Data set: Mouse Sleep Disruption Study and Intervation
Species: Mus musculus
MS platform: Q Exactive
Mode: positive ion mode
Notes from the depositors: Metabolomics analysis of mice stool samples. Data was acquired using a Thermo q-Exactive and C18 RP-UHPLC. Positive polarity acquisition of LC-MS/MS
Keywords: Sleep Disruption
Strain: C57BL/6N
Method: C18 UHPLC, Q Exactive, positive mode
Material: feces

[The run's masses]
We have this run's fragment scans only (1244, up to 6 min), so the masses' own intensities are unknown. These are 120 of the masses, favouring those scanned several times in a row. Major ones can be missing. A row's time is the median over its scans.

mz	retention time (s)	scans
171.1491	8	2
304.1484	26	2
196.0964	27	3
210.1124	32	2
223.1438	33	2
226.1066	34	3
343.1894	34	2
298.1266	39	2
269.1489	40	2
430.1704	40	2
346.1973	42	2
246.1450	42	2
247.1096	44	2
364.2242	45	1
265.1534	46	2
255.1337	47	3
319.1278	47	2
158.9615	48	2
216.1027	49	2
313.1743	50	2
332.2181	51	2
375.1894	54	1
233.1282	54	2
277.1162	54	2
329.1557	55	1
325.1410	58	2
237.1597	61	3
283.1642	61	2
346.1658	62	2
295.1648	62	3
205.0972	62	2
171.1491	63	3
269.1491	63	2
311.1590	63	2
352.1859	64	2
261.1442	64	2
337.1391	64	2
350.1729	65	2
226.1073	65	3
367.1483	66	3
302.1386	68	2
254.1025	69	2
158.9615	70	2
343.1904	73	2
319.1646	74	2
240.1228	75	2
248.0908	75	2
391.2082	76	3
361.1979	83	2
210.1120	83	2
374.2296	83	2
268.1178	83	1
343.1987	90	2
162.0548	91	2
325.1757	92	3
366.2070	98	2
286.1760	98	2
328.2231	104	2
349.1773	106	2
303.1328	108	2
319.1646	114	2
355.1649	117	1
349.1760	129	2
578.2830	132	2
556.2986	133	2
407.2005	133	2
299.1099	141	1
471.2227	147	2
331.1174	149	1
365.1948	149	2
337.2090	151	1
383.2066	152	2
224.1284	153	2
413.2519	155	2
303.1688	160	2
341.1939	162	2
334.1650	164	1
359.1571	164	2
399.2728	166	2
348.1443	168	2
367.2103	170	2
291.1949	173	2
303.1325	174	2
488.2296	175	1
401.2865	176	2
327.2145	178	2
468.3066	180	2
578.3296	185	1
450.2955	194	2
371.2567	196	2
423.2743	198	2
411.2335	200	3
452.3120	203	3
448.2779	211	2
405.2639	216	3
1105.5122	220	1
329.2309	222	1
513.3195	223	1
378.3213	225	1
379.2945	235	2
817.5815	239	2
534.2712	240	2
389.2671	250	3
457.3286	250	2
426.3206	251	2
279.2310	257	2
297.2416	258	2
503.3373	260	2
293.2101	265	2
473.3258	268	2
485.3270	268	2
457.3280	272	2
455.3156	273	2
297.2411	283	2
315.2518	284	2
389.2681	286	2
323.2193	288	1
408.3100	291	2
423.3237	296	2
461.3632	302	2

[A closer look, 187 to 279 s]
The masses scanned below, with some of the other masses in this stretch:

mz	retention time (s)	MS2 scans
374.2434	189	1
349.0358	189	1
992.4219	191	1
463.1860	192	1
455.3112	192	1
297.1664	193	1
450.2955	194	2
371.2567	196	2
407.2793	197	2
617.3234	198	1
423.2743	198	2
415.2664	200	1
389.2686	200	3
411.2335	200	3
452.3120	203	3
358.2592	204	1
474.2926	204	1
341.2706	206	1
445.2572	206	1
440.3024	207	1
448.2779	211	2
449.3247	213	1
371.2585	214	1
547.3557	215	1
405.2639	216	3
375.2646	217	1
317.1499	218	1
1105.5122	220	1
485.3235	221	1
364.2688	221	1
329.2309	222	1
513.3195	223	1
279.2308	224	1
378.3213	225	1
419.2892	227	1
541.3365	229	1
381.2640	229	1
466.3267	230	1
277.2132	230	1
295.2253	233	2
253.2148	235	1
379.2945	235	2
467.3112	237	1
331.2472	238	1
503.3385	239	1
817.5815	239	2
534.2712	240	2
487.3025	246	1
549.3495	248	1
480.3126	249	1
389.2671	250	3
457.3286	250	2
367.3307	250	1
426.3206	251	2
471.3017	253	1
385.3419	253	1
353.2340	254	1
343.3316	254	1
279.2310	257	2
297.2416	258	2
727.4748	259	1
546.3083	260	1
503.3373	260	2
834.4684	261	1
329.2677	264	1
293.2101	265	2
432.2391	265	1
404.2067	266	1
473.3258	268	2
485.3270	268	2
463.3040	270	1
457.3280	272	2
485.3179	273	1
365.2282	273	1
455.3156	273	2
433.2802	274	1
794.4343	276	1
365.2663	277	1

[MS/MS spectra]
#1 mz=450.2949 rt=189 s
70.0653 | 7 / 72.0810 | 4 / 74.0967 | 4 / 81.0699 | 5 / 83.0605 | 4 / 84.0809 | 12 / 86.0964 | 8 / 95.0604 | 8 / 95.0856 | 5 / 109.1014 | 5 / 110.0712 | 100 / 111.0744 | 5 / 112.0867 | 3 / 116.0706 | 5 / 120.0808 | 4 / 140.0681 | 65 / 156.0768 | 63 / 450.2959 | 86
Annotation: Composition C24H40N3O5+; not identified further. This scan alone may not settle the call.
Annotated peaks:
  70.0653 = C4H8N+
  74.0967 = C4H12N+
  81.0699 = C6H9+
  84.0809 = C5H10N+
  86.0964 = C5H12N+
  95.0604 = C5H7N2+
  95.0856 = C7H11+
  109.1014 = C8H13+
  110.0712 = C5H8N3+
  116.0706 = C5H10NO2+
  120.0808 = C8H10N+
  156.0768 = C6H10N3O2+
  450.2959 = C24H40N3O5+ (precursor)

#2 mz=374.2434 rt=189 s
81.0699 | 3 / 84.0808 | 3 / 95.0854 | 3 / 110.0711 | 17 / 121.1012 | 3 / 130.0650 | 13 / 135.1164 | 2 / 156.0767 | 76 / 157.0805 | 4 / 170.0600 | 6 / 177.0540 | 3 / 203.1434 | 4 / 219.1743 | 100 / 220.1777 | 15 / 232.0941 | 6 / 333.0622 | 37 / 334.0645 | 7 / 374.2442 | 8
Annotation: Likely formula C21H31N3O3 ([M+H]+, ion C21H32N3O3+).
Annotated peaks:
  110.0711 = C5H8N3+
  130.0650 = C9H8N+
  156.0767 = C6H10N3O2+
  170.0600 = C11H8NO+
  219.1743 = C15H23O+ (C6H9N3O2 lost)
  374.2442 = C21H32N3O3+ (precursor)
Structure candidates for C21H31N3O3 [M+H]+, most likely first:
  CC(C)(C)c1cc(CNC(Cc2cnc[nH]2)C(=O)O)cc(C(C)(C)C)c1O (in silico): 12%
  CC(C)=CCCC(C)=CCCC(C)=CC(=O)NC(Cc1cnc[nH]1)C(=O)O (in silico): 3%
  something else: 85%

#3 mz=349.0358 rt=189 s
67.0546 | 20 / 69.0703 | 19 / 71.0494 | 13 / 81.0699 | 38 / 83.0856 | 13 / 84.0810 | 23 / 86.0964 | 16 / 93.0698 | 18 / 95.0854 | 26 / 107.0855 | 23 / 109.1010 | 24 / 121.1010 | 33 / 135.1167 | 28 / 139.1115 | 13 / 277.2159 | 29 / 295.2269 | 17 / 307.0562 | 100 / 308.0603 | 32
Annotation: Fragments with one fitting formula: 135.1167 C10H15+, 121.1010 C9H13+, 109.1010 C8H13+, 107.0855 C8H11+, 95.0854 C7H11+, 93.0698 C7H9+, 86.0964 C5H12N+, 84.0810 C5H10N+, 83.0856 C6H11+, 81.0699 C6H9+, 71.0494 C4H7O+, 69.0703 C5H9+, 67.0546 C5H7+. Often a marker: 86.0964 (leucine or isoleucine immonium), 84.0810 (lysine or pipecolate immonium); isomers are possible.

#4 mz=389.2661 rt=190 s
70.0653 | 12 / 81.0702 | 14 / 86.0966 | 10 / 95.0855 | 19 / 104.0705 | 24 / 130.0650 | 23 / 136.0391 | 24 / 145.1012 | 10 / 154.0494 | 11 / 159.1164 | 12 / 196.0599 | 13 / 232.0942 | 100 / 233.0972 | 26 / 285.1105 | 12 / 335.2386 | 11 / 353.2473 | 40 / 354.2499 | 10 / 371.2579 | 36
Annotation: Fragments with one fitting formula: 159.1164 C12H15+, 145.1012 C11H13+, 130.0650 C9H8N+, 104.0705 C4H10NO2+, 95.0855 C7H11+, 86.0966 C5H12N+, 81.0702 C6H9+, 70.0653 C4H8N+. Often a marker: 130.0650 (indole methylene); isomers are possible.

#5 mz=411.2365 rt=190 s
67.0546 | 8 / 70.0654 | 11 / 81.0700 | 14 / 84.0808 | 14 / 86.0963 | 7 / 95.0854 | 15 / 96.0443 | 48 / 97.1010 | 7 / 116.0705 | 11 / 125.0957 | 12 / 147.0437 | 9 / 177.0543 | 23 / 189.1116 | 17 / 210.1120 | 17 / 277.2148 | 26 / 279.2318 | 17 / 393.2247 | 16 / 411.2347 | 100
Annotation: Losses from the precursor: H2O to 393.2247. Fragments with one fitting formula: 116.0705 C5H10NO2+, 97.1010 C7H13+, 95.0854 C7H11+, 86.0963 C5H12N+, 84.0808 C5H10N+, 81.0700 C6H9+, 70.0654 C4H8N+, 67.0546 C5H7+. Often a marker: 84.0808 (lysine or pipecolate immonium), 70.0654 (proline immonium); isomers are possible.

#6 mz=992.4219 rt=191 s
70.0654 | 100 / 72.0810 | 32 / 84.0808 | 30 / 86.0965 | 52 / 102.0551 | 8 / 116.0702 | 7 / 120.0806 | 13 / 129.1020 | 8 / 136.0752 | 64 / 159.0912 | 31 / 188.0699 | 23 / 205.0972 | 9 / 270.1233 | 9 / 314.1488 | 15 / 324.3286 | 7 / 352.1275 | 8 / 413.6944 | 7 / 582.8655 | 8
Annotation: Fragments with one fitting formula: 159.0912 C10H11N2+, 120.0806 C8H10N+, 116.0702 C5H10NO2+, 102.0551 C4H8NO2+, 86.0965 C5H12N+, 84.0808 C5H10N+, 72.0810 C4H10N+, 70.0654 C4H8N+. Often a marker: 159.0912 (tryptophan immonium), 86.0965 (leucine or isoleucine immonium), 84.0808 (lysine or pipecolate immonium); isomers are possible.

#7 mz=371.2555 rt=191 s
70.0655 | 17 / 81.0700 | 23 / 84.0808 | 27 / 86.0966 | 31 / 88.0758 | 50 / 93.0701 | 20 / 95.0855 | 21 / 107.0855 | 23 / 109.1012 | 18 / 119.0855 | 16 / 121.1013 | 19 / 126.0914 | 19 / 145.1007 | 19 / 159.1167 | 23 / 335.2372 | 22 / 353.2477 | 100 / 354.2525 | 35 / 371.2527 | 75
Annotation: Fragments with one fitting formula: 159.1167 C12H15+, 145.1007 C11H13+, 121.1013 C9H13+, 119.0855 C9H11+, 109.1012 C8H13+, 107.0855 C8H11+, 95.0855 C7H11+, 93.0701 C7H9+, 88.0758 C4H10NO+, 86.0966 C5H12N+, 84.0808 C5H10N+, 81.0700 C6H9+, 70.0655 C4H8N+. Often a marker: 86.0966 (leucine or isoleucine immonium), 84.0808 (lysine or pipecolate immonium), 70.0655 (proline immonium); isomers are possible.

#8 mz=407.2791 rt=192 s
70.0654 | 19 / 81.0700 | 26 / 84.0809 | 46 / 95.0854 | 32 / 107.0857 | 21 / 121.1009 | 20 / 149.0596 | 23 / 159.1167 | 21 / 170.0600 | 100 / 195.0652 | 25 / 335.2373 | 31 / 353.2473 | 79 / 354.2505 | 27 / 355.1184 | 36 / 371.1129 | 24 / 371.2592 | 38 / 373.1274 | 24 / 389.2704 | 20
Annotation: Losses from the precursor: H2O to 389.2704, 2 H2O to 371.2592, 3 H2O to 353.2473. Fragments with one fitting formula: 159.1167 C12H15+, 121.1009 C9H13+, 107.0857 C8H11+, 95.0854 C7H11+, 84.0809 C5H10N+, 81.0700 C6H9+, 70.0654 C4H8N+. Often a marker: 84.0809 (lysine or pipecolate immonium), 70.0654 (proline immonium); isomers are possible. Candidate ion formulas, none certain: C25H35N4O+, score 0.23.

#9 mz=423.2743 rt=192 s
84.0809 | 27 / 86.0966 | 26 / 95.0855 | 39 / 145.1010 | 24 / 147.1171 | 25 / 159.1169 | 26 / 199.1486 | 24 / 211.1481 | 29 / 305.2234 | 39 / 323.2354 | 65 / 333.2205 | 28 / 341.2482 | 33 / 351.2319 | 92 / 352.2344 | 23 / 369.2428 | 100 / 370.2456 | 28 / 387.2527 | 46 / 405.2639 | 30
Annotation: Losses from the precursor: H2O to 405.2639, 2 H2O to 387.2527, 3 H2O to 369.2428. Fragments with one fitting formula: 159.1169 C12H15+, 147.1171 C11H15+, 145.1010 C11H13+, 95.0855 C7H11+, 86.0966 C5H12N+, 84.0809 C5H10N+. Often a marker: 84.0809 (lysine or pipecolate immonium); isomers are possible. Candidate ion formulas, none certain: C25H35N4O2+, score 0.27.

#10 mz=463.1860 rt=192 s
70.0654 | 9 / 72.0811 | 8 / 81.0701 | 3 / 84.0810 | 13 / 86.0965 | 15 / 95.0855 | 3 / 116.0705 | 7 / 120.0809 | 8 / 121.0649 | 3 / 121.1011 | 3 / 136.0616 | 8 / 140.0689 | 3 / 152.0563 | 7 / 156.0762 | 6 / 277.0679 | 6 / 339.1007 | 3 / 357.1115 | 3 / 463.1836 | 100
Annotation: [M+Na]+ of C24H28N2O6; best candidate, uncertain: Diferuloyl putrescine, COc1cc(C=CC(=O)NCCCCNC(=O)C=Cc2ccc(O)c(OC)c2)ccc1O. This scan alone may not settle the call.
Annotated peaks:
  70.0654 = C4H8N+
  72.0811 = C4H10N+
  81.0701 = C6H9+
  84.0810 = C5H10N+
  86.0965 = C5H12N+
  95.0855 = C7H11+
  116.0705 = C5H10NO2+
  120.0809 = C8H10N+
  121.0649 = C8H9O+
  121.1011 = C9H13+
  140.0689 = C5H11NNaO2+
  152.0563 = C4H10NO5+
  277.0679 = C12H14NaO6+ (C12H14N2 lost)
  463.1836 = C24H28N2NaO6+ (precursor)
Structure candidates for C24H28N2O6 [M+Na]+, most likely first:
  Diferuloyl putrescine, COc1cc(C=CC(=O)NCCCCNC(=O)C=Cc2ccc(O)c(OC)c2)ccc1O: 56%
  COc1ccc(C=CC(=O)NCCCCNC(=O)C=Cc2ccc(OC)c(O)c2)cc1O: 4%
  something else: 40%

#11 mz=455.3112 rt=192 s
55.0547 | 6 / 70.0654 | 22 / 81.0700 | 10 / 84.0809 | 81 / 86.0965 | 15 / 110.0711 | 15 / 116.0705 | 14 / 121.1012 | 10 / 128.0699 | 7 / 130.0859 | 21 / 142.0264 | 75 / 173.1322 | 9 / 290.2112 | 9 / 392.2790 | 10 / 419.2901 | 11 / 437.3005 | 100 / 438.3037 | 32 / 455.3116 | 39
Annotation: Losses from the precursor: H2O to 437.3005, 2 H2O to 419.2901. Fragments with one fitting formula: 173.1322 C13H17+, 121.1012 C9H13+, 116.0705 C5H10NO2+, 86.0965 C5H12N+, 84.0809 C5H10N+, 81.0700 C6H9+, 70.0654 C4H8N+, 55.0547 C4H7+. Often a marker: 86.0965 (leucine or isoleucine immonium), 84.0809 (lysine or pipecolate immonium), 70.0654 (proline immonium); isomers are possible.

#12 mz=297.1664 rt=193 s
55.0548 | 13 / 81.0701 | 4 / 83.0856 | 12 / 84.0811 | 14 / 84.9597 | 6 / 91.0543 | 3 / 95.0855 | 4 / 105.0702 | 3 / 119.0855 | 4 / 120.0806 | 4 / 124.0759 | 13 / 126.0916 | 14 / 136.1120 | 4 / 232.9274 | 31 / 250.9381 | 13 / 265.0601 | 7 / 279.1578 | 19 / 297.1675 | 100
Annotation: Fragments with one fitting formula: 119.0855 C9H11+, 105.0702 C8H9+, 95.0855 C7H11+, 91.0543 C7H7+, 84.0811 C5H10N+, 83.0856 C6H11+, 81.0701 C6H9+, 55.0548 C4H7+. Often a marker: 84.0811 (lysine or pipecolate immonium); isomers are possible.

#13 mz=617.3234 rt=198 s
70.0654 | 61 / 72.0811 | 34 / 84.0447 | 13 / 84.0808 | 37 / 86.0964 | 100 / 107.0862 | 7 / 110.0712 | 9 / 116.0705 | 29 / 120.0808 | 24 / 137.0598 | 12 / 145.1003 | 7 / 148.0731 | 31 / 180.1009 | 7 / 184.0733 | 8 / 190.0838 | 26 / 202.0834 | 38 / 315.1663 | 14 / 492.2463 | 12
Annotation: Fragments with one fitting formula: 120.0808 C8H10N+, 116.0705 C5H10NO2+, 107.0862 C8H11+, 86.0964 C5H12N+, 84.0808 C5H10N+, 84.0447 C4H6NO+, 72.0811 C4H10N+, 70.0654 C4H8N+. Often a marker: 120.0808 (phenylalanine immonium), 84.0808 (lysine or pipecolate immonium), 70.0654 (proline immonium); isomers are possible.

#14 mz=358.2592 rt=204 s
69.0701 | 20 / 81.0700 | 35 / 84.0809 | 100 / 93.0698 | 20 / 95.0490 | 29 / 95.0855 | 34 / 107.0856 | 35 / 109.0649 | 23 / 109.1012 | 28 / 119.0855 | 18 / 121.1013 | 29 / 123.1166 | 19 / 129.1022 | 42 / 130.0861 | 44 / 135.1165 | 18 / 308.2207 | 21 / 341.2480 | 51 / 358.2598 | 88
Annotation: Tentative composition C19H36NO5+.
Annotated peaks:
  69.0701 = C5H9+
  81.0700 = C6H9+
  84.0809 = C5H10N+
  93.0698 = C7H9+
  95.0490 = C6H7O+
  95.0855 = C7H11+
  107.0856 = C8H11+
  109.0649 = C7H9O+
  109.1012 = C8H13+
  119.0855 = C9H11+
  121.1013 = C9H13+
  123.1166 = C9H15+
  135.1165 = C10H15+
  308.2207 = C18H30NO3+
  358.2598 = C19H36NO5+ (precursor)

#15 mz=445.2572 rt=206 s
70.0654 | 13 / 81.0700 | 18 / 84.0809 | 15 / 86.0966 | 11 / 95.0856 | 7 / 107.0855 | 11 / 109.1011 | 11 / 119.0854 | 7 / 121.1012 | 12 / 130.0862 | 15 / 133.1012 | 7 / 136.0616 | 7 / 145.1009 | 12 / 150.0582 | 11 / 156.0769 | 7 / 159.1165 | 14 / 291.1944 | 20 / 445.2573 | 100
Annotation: Fragments with one fitting formula: 159.1165 C12H15+, 145.1009 C11H13+, 133.1012 C10H13+, 121.1012 C9H13+, 119.0854 C9H11+, 109.1011 C8H13+, 107.0855 C8H11+, 95.0856 C7H11+, 86.0966 C5H12N+, 84.0809 C5H10N+, 81.0700 C6H9+, 70.0654 C4H8N+. Often a marker: 86.0966 (leucine or isoleucine immonium), 84.0809 (lysine or pipecolate immonium), 70.0654 (proline immonium); isomers are possible.

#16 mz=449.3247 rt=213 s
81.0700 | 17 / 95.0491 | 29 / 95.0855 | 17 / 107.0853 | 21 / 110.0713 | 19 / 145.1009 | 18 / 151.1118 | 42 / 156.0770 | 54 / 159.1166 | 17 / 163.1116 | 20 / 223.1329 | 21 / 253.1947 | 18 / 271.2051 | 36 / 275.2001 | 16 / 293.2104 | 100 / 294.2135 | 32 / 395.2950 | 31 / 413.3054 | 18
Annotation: Losses from the precursor: 2 H2O to 413.3054, 3 H2O to 395.2950. Fragments with one fitting formula: 159.1166 C12H15+, 145.1009 C11H13+, 107.0853 C8H11+, 95.0855 C7H11+, 81.0700 C6H9+.

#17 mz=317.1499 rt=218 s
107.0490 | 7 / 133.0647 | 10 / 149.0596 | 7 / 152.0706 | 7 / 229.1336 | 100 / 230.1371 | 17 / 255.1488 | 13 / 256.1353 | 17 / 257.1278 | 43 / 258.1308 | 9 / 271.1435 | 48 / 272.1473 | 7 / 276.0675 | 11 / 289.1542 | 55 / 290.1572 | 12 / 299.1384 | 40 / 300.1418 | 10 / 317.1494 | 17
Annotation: Likely formula C17H20N2O4 ([M+H]+, ion C17H21N2O4+).
Annotated peaks:
  107.0490 = C7H7O+
  133.0647 = C9H9O+ (C8H12N2O3 lost)
  149.0596 = C9H9O2+ (C8H12N2O2 lost)
  152.0706 = C8H10NO2+ (C9H11NO2 lost)
  229.1336 = C14H17N2O+ (C3H4O3 lost)
  255.1488 = C16H19N2O+ (CH2O3 lost)
  257.1278 = C15H17N2O2+ (C2H4O2 lost)
  271.1435 = C16H19N2O2+ (CH2O2 lost)
  289.1542 = C16H21N2O3+ (CO lost)
  299.1384 = C17H19N2O3+ (H2O lost)
  317.1494 = C17H21N2O4+ (precursor)
Structure candidates for C17H20N2O4 [M+H]+, most likely first:
  CCC1=C(C)C(=O)NC1=Cc1[nH]c(C=O)c(CCC(=O)O)c1C (in silico): 11%
  CCC1=C(C)C(=Cc2[nH]c(C=O)c(CCC(=O)O)c2C)NC1=O (in silico): 5%
  something else: 84%

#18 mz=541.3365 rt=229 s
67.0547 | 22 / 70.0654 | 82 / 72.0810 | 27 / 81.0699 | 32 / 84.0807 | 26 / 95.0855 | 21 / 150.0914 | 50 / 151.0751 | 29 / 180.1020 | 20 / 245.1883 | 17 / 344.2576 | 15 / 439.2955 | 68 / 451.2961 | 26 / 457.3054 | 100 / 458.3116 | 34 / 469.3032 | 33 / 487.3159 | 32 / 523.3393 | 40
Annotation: Fragments with one fitting formula: 95.0855 C7H11+, 84.0807 C5H10N+, 81.0699 C6H9+, 72.0810 C4H10N+, 70.0654 C4H8N+, 67.0547 C5H7+. Often a marker: 84.0807 (lysine or pipecolate immonium), 70.0654 (proline immonium); isomers are possible.

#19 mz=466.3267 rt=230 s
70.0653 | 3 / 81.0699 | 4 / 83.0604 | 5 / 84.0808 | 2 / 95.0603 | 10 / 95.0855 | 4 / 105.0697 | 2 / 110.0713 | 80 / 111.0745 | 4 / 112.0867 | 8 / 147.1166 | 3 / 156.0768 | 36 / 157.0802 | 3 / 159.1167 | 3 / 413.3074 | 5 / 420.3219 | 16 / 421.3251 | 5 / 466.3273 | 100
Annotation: Composition C25H44N3O5+; not identified further.
Annotated peaks:
  81.0699 = C6H9+
  83.0604 = C4H7N2+
  95.0603 = C5H7N2+
  95.0855 = C7H11+
  110.0713 = C5H8N3+
  112.0867 = C5H10N3+
  156.0768 = C6H10N3O2+
  420.3219 = C24H42N3O3+ (CH2O2 lost)
  466.3273 = C25H44N3O5+ (precursor)

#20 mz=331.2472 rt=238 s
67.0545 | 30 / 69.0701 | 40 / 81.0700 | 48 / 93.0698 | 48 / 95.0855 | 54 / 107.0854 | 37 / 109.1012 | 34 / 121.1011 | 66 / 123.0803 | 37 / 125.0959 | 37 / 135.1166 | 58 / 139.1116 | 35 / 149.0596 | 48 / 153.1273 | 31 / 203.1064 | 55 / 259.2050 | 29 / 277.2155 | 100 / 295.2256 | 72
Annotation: Tentative composition C18H35O5+.
Annotated peaks:
  67.0545 = C5H7+
  69.0701 = C5H9+
  81.0700 = C6H9+
  93.0698 = C7H9+
  95.0855 = C7H11+
  107.0854 = C8H11+
  109.1012 = C8H13+
  121.1011 = C9H13+
  123.0803 = C8H11O+
  125.0959 = C8H13O+
  135.1166 = C10H15+
  139.1116 = C9H15O+ (C9H20O4 lost)
  149.0596 = C9H9O2+
  153.1273 = C10H17O+ (C8H18O4 lost)
  259.2050 = C18H27O+
  277.2155 = C18H29O2+ (3 H2O lost)
  295.2256 = C18H31O3+ (2 H2O lost)

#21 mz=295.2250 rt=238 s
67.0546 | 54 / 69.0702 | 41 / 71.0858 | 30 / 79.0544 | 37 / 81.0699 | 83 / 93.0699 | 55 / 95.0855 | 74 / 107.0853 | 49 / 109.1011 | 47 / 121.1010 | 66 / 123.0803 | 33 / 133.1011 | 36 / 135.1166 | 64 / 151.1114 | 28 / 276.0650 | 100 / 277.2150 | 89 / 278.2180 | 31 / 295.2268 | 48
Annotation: Composition C18H31O3+; not identified further.
Annotated peaks:
  67.0546 = C5H7+
  69.0702 = C5H9+
  71.0858 = C5H11+
  79.0544 = C6H7+
  81.0699 = C6H9+
  93.0699 = C7H9+
  95.0855 = C7H11+
  107.0853 = C8H11+ (C10H20O3 lost)
  109.1011 = C8H13+ (C10H18O3 lost)
  121.1010 = C9H13+ (C9H18O3 lost)
  123.0803 = C8H11O+ (C10H20O2 lost)
  133.1011 = C10H13+ (C8H18O3 lost)
  135.1166 = C10H15+ (C8H16O3 lost)
  151.1114 = C10H15O+ (C8H16O2 lost)
  277.2150 = C18H29O2+ (H2O lost)
  295.2268 = C18H31O3+ (precursor)

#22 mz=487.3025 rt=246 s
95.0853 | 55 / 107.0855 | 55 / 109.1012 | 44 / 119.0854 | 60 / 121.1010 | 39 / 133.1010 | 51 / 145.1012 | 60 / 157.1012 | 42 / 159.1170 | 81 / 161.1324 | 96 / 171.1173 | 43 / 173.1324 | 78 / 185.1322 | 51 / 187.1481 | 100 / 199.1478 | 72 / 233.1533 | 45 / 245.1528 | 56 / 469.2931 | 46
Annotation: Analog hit: ilexgeninA | CC1CCC2(C(=O)O)CCC3(C)C(=CCC4C5(C)CCC(O)C(C)(C(=O)O)C5CCC43C)C2C1(C)O | [M+H]+ | delta -16.0313 | -CH4. Ion C29H43O6+, neutral C29H42O6. Treat the relationship as a lead only.
Annotated peaks:
  95.0853 = C7H11+
  107.0855 = C8H11+
  109.1012 = C8H13+
  119.0854 = C9H11+
  121.1010 = C9H13+
  133.1010 = C10H13+
  145.1012 = C11H13+
  157.1012 = C12H13+
  159.1170 = C12H15+
  161.1324 = C12H17+
  171.1173 = C13H15+
  173.1324 = C13H17+
  185.1322 = C14H17+
  187.1481 = C14H19+
  199.1478 = C15H19+
  469.2931 = C29H41O5+ (H2O lost)

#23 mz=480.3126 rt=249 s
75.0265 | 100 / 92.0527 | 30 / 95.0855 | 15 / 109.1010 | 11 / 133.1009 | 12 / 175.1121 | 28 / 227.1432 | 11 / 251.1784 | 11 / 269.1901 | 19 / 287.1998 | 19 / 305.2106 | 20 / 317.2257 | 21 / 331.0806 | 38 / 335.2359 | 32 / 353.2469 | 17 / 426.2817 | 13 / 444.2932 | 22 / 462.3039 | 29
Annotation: Likely formula C27H45NO4S ([M+H]+, ion C27H46NO4S+).
Annotated peaks:
  75.0265 = C3H7S+
  92.0527 = C3H10NS+
  95.0855 = C7H11+
  109.1010 = C8H13+
  133.1009 = C10H13+
  175.1121 = C12H15O+
  227.1432 = C16H19O+
  251.1784 = C19H23+
  269.1901 = C19H25O+
  287.1998 = C19H27O2+ (C8H19NO2S lost)
  305.2106 = C19H29O3+ (C8H17NOS lost)
  317.2257 = C24H29+
  335.2359 = C24H31O+
  353.2469 = C24H33O2+
  426.2817 = C27H40NOS+ (3 H2O lost)
  444.2932 = C27H42NO2S+ (2 H2O lost)
  462.3039 = C27H44NO3S+ (H2O lost)
Structure candidates for C27H45NO4S [M+H]+, most likely first:
  CSCCNC(=O)CCC(C)C1CCC2C3C(O)CC4CC(O)CCC4(C)C3CC(=O)C12C (in silico): 19%
  something else: 81%

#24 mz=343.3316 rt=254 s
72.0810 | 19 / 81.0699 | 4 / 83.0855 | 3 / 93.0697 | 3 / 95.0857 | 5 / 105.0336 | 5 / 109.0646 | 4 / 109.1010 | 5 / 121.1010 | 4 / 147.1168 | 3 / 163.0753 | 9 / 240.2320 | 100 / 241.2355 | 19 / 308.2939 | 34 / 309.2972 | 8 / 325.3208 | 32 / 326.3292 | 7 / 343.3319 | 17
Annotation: Likely formula C20H42N2O2 ([M+H]+, ion C20H43N2O2+). Class: Fatty Acyls.
Annotated peaks:
  72.0810 = C4H10N+
  95.0857 = C7H11+
  109.1010 = C8H13+
  121.1010 = C9H13+
  240.2320 = C15H30NO+ (C5H13NO lost)
  308.2939 = C20H38NO+ (H2O + NH3 lost)
  325.3208 = C20H41N2O+ (H2O lost)
  343.3319 = C20H43N2O2+ (precursor)
Structure candidates for C20H42N2O2 [M+H]+, most likely first:
  CCCCCCCC(O)CCCCCCCC(=O)NCCCCN (in silico): 4%
  CCCCCCCCC(O)CCCCCCC(=O)NCCCCN (in silico): 3%
  CCCCCCCCCC(O)CCCCCC(=O)NCCCCN (in silico): 3%
  NCCCCNC(=O)CCCCCCCCCCCCCCCO (in silico): 3%
  something else: 87%

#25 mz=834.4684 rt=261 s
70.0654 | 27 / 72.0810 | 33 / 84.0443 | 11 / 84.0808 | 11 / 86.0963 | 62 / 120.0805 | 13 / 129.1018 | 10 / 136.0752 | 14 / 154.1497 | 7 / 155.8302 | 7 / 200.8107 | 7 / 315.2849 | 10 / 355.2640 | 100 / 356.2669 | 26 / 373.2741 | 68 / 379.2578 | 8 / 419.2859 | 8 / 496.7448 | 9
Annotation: Fragments with one fitting formula: 120.0805 C8H10N+, 86.0963 C5H12N+, 84.0808 C5H10N+, 84.0443 C4H6NO+, 72.0810 C4H10N+, 70.0654 C4H8N+. Often a marker: 86.0963 (leucine or isoleucine immonium), 70.0654 (proline immonium); isomers are possible.

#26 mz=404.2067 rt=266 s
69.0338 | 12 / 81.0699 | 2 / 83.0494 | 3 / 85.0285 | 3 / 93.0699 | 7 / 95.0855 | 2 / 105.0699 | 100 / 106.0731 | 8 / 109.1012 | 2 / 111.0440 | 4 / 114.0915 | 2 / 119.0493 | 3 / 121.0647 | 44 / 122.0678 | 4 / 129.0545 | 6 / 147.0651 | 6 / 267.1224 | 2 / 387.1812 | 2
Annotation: Composition C22H30NO6+; not identified further.
Annotated peaks:
  69.0338 = C4H5O+
  93.0699 = C7H9+
  105.0699 = C8H9+
  121.0647 = C8H9O+
  129.0545 = C6H9O3+
  147.0651 = C6H11O4+

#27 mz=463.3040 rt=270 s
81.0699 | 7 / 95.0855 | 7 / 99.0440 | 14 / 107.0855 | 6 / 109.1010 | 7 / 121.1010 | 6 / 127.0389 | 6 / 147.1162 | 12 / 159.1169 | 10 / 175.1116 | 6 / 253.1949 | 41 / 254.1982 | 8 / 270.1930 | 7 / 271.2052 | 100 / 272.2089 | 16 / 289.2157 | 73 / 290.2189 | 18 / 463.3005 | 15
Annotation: Likely formula C27H42O6 ([M+H]+, ion C27H43O6+). Class: Steroids and steroid derivatives.
Annotated peaks:
  81.0699 = C6H9+
  95.0855 = C7H11+
  99.0440 = C5H7O2+
  107.0855 = C8H11+
  109.1010 = C8H13+
  121.1010 = C9H13+
  127.0389 = C6H7O3+
  147.1162 = C11H15+
  159.1169 = C12H15+
  175.1116 = C12H15O+
  253.1949 = C19H25+
  271.2052 = C19H27O+ (C8H16O5 lost)
  289.2157 = C19H29O2+ (C8H14O4 lost)
  463.3005 = C27H43O6+ (precursor)

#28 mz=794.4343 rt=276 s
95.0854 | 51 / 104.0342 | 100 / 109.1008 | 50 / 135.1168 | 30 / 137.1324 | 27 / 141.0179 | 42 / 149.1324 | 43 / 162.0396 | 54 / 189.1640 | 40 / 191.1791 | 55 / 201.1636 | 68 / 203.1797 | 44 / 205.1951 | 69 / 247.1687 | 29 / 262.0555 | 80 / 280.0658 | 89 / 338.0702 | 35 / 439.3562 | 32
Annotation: Likely formula C41H63NO14 ([M+H]+, ion C41H64NO14+).
Annotated peaks:
  95.0854 = C7H11+
  104.0342 = C3H6NO3+
  109.1008 = C8H13+
  135.1168 = C10H15+
  137.1324 = C10H17+
  141.0179 = C6H5O4+
  149.1324 = C11H17+
  162.0396 = C5H8NO5+
  189.1640 = C14H21+
  191.1791 = C14H23+
  201.1636 = C15H21+
  203.1797 = C15H23+
  205.1951 = C15H25+
  247.1687 = C16H23O2+
  262.0555 = C9H12NO8+
  280.0658 = C9H14NO9+
  338.0702 = C11H16NO11+
  439.3562 = C30H47O2+

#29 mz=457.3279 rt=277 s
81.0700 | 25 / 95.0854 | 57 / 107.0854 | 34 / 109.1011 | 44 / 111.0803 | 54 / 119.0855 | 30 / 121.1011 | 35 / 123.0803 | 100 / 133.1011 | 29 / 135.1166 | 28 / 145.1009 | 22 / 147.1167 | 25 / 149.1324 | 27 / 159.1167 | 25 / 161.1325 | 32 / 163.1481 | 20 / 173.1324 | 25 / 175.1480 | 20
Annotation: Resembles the [M+H]+ spectrum of Alisol B 23-acetate (CC(=O)OC(CC(C)C1=C2CC(O)C3C4(C)CCC(=O)C(C)(C)C4CCC3(C)C2(C)CC1)C1OC1(C)C, m/z 515.3731); the precursor differs by -C3H6O. Likely C29H44O4, observed as [M+H]+. The link is tentative.
Annotated peaks:
  81.0700 = C6H9+
  95.0854 = C7H11+
  107.0854 = C8H11+
  109.1011 = C8H13+
  119.0855 = C9H11+
  121.1011 = C9H13+
  123.0803 = C8H11O+
  133.1011 = C10H13+
  135.1166 = C10H15+
  145.1009 = C11H13+
  147.1167 = C11H15+
  149.1324 = C11H17+
  159.1167 = C12H15+
  161.1325 = C12H17+
  163.1481 = C12H19+
  173.1324 = C13H17+
  175.1480 = C13H19+

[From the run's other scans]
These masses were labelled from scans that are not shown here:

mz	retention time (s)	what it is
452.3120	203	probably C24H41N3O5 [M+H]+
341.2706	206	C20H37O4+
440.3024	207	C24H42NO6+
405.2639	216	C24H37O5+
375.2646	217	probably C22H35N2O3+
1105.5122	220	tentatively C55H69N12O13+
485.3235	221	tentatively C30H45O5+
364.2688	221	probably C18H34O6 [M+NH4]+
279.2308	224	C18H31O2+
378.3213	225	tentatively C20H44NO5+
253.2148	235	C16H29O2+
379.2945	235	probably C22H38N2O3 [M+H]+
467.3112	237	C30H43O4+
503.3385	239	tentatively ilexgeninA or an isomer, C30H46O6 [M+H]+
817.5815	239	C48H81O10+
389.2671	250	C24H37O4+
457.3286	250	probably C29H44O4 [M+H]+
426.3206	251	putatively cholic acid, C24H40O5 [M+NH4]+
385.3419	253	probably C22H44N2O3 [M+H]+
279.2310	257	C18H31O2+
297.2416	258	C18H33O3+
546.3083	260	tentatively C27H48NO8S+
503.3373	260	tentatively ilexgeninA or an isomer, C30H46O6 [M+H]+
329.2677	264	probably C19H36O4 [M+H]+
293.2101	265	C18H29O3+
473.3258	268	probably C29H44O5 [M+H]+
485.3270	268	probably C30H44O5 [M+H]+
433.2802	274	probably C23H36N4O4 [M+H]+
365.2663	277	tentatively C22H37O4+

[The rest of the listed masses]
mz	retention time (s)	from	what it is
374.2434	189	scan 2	probably C21H31N3O3 [M+H]+
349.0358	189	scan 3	unknown
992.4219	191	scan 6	unknown
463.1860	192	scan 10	tentatively Diferuloyl putrescine, C24H28N2O6 [M+Na]+
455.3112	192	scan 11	unknown
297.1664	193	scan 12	unknown
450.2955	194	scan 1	probably C24H40N3O5+
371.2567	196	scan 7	unknown
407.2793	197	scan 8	unknown
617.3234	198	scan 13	unknown
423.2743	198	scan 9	unknown
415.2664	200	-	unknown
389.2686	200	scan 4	unknown
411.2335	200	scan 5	unknown
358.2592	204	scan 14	tentatively C19H36NO5+
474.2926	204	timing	probably [M+Na]+ of the molecule that gives 452.3120 (C24H41N3O5)
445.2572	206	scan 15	unknown
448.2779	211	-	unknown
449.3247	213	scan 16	unknown
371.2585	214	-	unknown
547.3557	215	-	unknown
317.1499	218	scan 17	probably C17H20N2O4 [M+H]+
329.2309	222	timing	probably [M+H-H2O]+ of the molecule that gives 364.2688 (C18H34O6)
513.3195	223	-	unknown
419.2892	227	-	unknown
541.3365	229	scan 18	unknown
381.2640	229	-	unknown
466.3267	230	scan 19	C25H44N3O5+
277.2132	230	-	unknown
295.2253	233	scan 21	C18H31O3+
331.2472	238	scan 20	tentatively C18H35O5+
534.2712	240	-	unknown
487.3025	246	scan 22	probably C29H42O6 [M+H]+
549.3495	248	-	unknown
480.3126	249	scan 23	probably C27H45NO4S [M+H]+
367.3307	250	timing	probably [M+H-H2O]+ of the molecule that gives 385.3419 (C22H44N2O3)
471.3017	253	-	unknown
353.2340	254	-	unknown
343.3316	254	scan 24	probably C20H42N2O2 [M+H]+
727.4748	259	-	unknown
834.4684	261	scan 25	unknown
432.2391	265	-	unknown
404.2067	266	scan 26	C22H30NO6+
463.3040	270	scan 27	probably C27H42O6 [M+H]+
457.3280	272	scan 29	probably C29H44O4 [M+H]+
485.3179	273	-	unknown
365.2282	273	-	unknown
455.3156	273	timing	probably [M+H-H2O]+ of the molecule that gives 473.3258 (C29H44O5)
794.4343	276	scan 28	probably C41H63NO14 [M+H]+

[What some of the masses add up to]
- At 203 s, 2 masses probably come from one molecule, C24H41N3O5: 452.3120 [M+H]+ and 474.2926 [M+Na]+.
- At 221 s, 2 masses probably come from one molecule, C18H34O6: 364.2688 [M+NH4]+ and 329.2309 [M+H-H2O]+.
- At 253 s, 2 masses probably come from one molecule, C22H44N2O3: 385.3419 [M+H]+ and 367.3307 [M+H-H2O]+.
- At 268 s, 2 masses probably come from one molecule, C29H44O5: 473.3258 [M+H]+ and 455.3156 [M+H-H2O]+.